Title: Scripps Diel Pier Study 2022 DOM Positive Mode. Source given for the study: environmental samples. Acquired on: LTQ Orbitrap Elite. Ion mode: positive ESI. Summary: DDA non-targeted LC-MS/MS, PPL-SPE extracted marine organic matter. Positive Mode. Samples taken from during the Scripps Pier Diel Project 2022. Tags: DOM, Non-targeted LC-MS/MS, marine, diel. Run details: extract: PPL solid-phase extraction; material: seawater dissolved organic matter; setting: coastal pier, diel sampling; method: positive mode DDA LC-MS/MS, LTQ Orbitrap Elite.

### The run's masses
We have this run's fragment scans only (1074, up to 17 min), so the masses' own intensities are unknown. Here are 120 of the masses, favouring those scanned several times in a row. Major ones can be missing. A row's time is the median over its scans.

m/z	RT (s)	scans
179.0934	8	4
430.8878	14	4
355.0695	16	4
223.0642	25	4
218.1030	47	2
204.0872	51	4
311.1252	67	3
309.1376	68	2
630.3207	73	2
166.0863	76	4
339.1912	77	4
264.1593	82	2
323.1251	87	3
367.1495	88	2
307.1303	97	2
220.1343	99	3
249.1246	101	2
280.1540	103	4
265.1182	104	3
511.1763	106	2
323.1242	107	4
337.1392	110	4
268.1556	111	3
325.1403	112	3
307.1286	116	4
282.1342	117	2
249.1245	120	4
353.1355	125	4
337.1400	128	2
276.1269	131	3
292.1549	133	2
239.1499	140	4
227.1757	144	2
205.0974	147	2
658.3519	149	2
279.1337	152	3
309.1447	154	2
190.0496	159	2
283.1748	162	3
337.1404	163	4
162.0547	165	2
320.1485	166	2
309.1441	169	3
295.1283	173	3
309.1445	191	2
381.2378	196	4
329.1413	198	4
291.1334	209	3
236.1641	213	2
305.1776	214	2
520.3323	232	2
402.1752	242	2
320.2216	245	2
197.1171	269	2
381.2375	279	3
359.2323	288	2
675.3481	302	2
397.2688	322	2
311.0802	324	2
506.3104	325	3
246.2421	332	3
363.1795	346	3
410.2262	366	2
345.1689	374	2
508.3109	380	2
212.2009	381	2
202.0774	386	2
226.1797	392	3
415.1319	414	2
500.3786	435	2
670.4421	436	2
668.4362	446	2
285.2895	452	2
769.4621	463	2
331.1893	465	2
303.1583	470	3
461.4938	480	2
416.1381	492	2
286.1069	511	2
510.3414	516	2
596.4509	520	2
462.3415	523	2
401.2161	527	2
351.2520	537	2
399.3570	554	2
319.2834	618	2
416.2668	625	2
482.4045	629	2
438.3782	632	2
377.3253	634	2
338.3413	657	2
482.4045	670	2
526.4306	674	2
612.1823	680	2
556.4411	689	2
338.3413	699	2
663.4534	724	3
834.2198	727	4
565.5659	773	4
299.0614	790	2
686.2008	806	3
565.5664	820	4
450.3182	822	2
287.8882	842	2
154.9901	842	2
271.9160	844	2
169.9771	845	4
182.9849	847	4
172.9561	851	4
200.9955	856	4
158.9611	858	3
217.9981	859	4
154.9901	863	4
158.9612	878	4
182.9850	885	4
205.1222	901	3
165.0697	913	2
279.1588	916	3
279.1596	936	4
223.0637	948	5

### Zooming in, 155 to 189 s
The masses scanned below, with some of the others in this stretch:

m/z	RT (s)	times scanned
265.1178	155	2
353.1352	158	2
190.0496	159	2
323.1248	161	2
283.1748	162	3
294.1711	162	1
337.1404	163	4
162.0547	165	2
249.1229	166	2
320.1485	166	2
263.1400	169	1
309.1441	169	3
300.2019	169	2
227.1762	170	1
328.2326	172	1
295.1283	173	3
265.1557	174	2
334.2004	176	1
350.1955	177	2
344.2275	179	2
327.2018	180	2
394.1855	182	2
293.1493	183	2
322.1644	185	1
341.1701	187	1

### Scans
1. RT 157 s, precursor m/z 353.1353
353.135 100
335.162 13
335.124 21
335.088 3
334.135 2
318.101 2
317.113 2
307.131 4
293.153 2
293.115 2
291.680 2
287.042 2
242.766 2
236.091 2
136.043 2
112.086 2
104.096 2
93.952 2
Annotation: Reads as metal adduct ion. (p = 0.52)

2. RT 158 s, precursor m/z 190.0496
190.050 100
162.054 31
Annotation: Likely formula C10H7NO3 ([M+H]+, ion C10H8NO3+). (p = 0.85).
Structure candidates for C10H7NO3 [M+H]+, most likely first:
Kynurenic acid, O=C(O)c1cc(=O)c2ccccc2[nH]1 (0.43)
(8-hydroxyquinolin-2-yl) formate, O=COc1ccc2cccc(O)c2n1 (0.06)
8-hydroxy-2-quinolinecarboxylic acid, O=C(O)c1ccc2cccc(O)c2n1 (0.04)
none of these (0.47)
Assigned peaks:
162.054 C9H8NO2+ (CO lost)
190.050 C10H8NO3+ precursor

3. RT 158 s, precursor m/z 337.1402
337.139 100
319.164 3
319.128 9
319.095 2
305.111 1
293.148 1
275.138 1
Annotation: Ion formula probably C16H21N2O6+. A better scan would help confirm this. (p = 0.65).
Assigned peaks:
275.138 C15H19N2O3+ (CH2O3 lost)
293.148 C15H21N2O4+ (CO2 lost)
305.111 C15H17N2O5+ (CH4O lost)
319.128 C16H19N2O5+ (H2O lost)
337.139 C16H21N2O6+ precursor

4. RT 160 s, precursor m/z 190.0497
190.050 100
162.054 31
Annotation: [M+H]+ of C10H7NO3; best candidate, uncertain: Kynurenic acid, O=C(O)c1cc(=O)c2ccccc2[nH]1. (p = 0.61).
Structure candidates for C10H7NO3 [M+H]+, most likely first:
Kynurenic acid, O=C(O)c1cc(=O)c2ccccc2[nH]1 (0.61)
8-hydroxy-2-quinolinecarboxylic acid, O=C(O)c1ccc2cccc(O)c2n1 (0.05)
none of these (0.34)
Assigned peaks:
162.054 C9H8NO2+ (CO lost)
190.050 C10H8NO3+ precursor

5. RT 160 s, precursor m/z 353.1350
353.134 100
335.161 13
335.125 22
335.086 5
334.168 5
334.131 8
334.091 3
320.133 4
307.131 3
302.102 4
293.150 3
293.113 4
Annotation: Reads as metal adduct ion. (p = 0.52)

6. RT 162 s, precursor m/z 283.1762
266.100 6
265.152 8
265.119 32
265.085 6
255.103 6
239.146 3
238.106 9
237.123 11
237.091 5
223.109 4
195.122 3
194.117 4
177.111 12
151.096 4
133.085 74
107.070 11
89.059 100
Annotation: Low-mass fragments fit 133.085 C6H13O3+, 107.070 C4H11O3+, 89.059 C4H9O2+. Possible markers: 133.085 (polyethylene glycol unit), 89.059 (polyethylene glycol unit). Formula: undetermined. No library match.

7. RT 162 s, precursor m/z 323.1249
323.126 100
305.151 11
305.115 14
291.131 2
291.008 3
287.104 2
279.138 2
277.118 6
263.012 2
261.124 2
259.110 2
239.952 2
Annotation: Ion formula probably C15H19N2O6+. A better scan would help confirm this.

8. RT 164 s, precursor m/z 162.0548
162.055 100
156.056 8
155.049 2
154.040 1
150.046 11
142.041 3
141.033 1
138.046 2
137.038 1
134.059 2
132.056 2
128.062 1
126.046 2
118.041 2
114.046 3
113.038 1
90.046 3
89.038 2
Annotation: The ion is C9H8NO2+.

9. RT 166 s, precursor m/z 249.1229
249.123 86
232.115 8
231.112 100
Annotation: Likely formula C13H16N2O3 ([M+H]+, ion C13H17N2O3+). (p = 0.85).
Structure candidates for C13H16N2O3 [M+H]+, most likely first:
COc1ccc(C(O)c2nccn2C)cc1OC (0.13)
none of these (0.87)
Assigned peaks:
231.112 C13H15N2O2+ (H2O lost)
249.123 C13H17N2O3+ precursor

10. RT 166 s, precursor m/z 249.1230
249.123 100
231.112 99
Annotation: Likely formula C13H16N2O3 ([M+H]+, ion C13H17N2O3+). (p = 0.78).
Assigned peaks:
231.112 C13H15N2O2+ (H2O lost)
249.123 C13H17N2O3+ precursor

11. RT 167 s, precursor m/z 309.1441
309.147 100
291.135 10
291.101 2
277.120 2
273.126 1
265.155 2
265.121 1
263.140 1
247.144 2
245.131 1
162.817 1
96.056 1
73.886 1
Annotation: Formula candidates: C13H26O6P+ 0.43; C18H22NaO3+ 0.09. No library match.

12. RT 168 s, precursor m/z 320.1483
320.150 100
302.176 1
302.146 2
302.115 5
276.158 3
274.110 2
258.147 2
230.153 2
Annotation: The ion is C17H22NO5+. A better scan would help confirm this.

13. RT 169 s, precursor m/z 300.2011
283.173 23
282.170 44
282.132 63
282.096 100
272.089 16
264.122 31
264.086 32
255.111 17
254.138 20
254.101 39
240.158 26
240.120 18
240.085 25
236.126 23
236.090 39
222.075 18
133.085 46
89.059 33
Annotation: Ion formula probably C12H30NO7+.

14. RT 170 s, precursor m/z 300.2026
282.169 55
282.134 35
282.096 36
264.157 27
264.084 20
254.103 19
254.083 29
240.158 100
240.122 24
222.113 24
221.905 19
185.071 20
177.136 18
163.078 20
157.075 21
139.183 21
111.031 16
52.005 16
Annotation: Ion formula probably C12H30NO7+. A better scan would help confirm this.

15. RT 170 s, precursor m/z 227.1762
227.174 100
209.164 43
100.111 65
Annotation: [M+H]+ of C12H22N2O2; best candidate, uncertain: 1,8-diazacyclotetradecane-2,7-dione, O=C1CCCCC(=O)NCCCCCCN1. (p = 0.64).
Structure candidates for C12H22N2O2 [M+H]+, most likely first:
1,8-diazacyclotetradecane-2,7-dione, O=C1CCCCC(=O)NCCCCCCN1 (0.64)
none of these (0.36)
Assigned peaks:
100.111 C6H14N+
209.164 C12H21N2O+ (H2O lost)
227.174 C12H23N2O2+ precursor

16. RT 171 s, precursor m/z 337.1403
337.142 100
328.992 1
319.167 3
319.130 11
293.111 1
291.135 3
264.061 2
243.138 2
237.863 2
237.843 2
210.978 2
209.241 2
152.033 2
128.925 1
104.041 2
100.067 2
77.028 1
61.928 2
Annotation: Losses from the precursor: H2O to 319.130, CH2O2 to 291.135. Formula candidates: C14H26O7P+ 0.14; C19H22NaO4+ 0.11. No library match.

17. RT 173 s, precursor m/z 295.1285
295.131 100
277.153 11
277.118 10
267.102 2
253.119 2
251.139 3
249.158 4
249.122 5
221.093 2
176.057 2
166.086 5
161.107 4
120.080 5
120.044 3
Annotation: Ion formula probably C14H19N2O5+. (p = 0.74).
Structure candidates for C14H18N2O5 [M+H]+, most likely first:
CC(=O)NC(CO)C(=O)NC(Cc1ccccc1)C(=O)O (0.17)
none of these (0.83)
Assigned peaks:
120.044 C7H6NO+
120.080 C8H10N+
161.107 C10H13N2+
166.086 C9H12NO2+
176.057 C9H8N2O2+•
249.122 C13H17N2O3+ (CH2O2 lost)
251.139 C13H19N2O3+ (CO2 lost)
277.118 C14H17N2O4+ (H2O lost)

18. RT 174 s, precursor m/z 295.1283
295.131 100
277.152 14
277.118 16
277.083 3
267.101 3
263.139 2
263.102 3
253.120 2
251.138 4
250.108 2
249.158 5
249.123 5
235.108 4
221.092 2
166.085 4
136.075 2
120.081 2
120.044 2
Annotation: Ion formula probably C14H19N2O5+.

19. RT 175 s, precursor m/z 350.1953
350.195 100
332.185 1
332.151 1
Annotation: The ion is C19H28NO5+. A better scan would help confirm this. (p = 0.93).
Assigned peaks:
332.185 C19H26NO4+ (H2O lost)
350.195 C19H28NO5+ precursor

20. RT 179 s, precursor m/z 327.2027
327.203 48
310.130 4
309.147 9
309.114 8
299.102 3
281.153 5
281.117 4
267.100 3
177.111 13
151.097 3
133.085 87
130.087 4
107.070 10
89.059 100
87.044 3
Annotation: Likely heptaethylene glycol, OCCOCCOCCOCCOCCOCCOCCO (C14H30O8, [M+H]+). (p = 0.86).
Structure candidates for C14H30O8 [M+H]+, most likely first:
heptaethylene glycol, OCCOCCOCCOCCOCCOCCOCCO (0.86)
none of these (0.14)
Assigned peaks:
89.059 C4H9O2+
107.070 C4H11O3+
133.085 C6H13O3+
177.111 C8H17O4+
327.203 C14H31O8+ precursor

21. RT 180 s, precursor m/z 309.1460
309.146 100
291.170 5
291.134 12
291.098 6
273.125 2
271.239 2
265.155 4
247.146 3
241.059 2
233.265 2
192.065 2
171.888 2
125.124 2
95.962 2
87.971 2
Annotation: Losses from the precursor: H2O to 291.134, 2 H2O to 273.125, CO2 to 265.155. Formula: undetermined. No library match.

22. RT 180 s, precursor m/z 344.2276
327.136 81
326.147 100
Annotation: The ion is C14H34NO8+. A better scan would help confirm this.

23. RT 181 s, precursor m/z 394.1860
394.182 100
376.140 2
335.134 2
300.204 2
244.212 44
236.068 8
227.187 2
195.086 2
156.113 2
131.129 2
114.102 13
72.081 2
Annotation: Low-mass fragments fit 131.129 C5H15N4+, 114.102 C5H12N3+. Formula: undetermined. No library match.

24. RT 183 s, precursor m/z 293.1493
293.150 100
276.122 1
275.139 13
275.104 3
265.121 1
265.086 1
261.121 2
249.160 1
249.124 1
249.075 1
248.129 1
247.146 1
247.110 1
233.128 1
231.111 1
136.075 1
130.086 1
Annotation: Losses from the precursor: H2O to 275.139, CH4O to 261.121. Formula candidates: C15H21N2O4+ 0.95. Top candidate: [M+H]+ of C15H20N2O4. Assuming C15H21N2O4+: fragment formulas: 276.122 C15H18NO4+, 275.139 C15H19N2O3+, 261.121 C14H17N2O3+, 249.160 C14H21N2O2+, 233.128 C13H17N2O2+, 231.111 C13H15N2O2+, 136.075 C8H10NO+, 130.086 C6H12NO2+. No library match.

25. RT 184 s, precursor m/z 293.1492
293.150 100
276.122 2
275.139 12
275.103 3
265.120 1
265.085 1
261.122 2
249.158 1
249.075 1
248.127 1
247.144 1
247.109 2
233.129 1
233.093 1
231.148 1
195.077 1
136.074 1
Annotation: [M+H]+ of C15H20N2O4; best candidate, uncertain: Epiderstatin, CC1CC(C)C(O)=NC1=CC(=O)CC1CC(=O)N=C(O)C1. (p = 0.57).
Structure candidates for C15H20N2O4 [M+H]+, most likely first:
Epiderstatin, CC1CC(C)C(O)=NC1=CC(=O)CC1CC(=O)N=C(O)C1 (0.57)
CC1(C)CC(=N)C(=C(O)CC2CC(=O)NC(=O)C2)C(=O)C1 (0.03)
none of these (0.40)
Assigned peaks:
136.074 C8H10NO+
231.148 C14H19N2O+ (CH2O3 lost)
248.127 C14H18NO3+ (CH3NO lost)
249.158 C14H21N2O2+ (CO2 lost)
261.122 C14H17N2O3+ (CH4O lost)
275.139 C15H19N2O3+ (H2O lost)
276.122 C15H18NO4+ (NH3 lost)
293.150 C15H21N2O4+ precursor

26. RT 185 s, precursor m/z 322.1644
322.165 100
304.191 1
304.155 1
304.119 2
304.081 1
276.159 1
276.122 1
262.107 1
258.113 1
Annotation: The ion is C17H24NO5+. A better scan would help confirm this.

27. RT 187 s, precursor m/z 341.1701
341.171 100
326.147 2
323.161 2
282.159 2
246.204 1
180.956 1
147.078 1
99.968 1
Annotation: Ion formula probably C16H25N2O6+. This ion alone may not settle the call.

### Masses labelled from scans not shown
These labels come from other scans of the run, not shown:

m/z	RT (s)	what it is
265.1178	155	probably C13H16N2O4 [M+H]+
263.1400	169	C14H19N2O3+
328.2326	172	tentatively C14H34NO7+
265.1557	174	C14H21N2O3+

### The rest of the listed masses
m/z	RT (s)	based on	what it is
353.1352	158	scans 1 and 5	probably a metal adduct ion
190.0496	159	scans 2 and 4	tentatively Kynurenic acid, C10H7NO3 [M+H]+
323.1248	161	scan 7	tentatively C15H19N2O6+
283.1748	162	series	likely a PEG-type polymer or detergent, in a series 44.026 Da apart in neutral mass
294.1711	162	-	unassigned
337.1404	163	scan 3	tentatively C16H21N2O6+
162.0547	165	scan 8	probably C9H8NO2+
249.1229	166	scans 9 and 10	probably C13H16N2O3 [M+H]+
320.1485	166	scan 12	probably C17H22NO5+
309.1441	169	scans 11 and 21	unassigned
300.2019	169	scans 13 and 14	tentatively C12H30NO7+
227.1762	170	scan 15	tentatively 1,8-diazacyclotetradecane-2,7-dione, C12H22N2O2 [M+H]+, usually a lab contaminant
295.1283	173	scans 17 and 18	tentatively C14H19N2O5+
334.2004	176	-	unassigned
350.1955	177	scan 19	probably C19H28NO5+
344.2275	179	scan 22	probably C14H34NO8+
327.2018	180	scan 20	likely heptaethylene glycol, C14H30O8 [M+H]+, usually a lab contaminant
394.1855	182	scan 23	unassigned
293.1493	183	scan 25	tentatively Epiderstatin, C15H20N2O4 [M+H]+
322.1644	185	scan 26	probably C17H24NO5+
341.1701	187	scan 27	tentatively C16H25N2O6+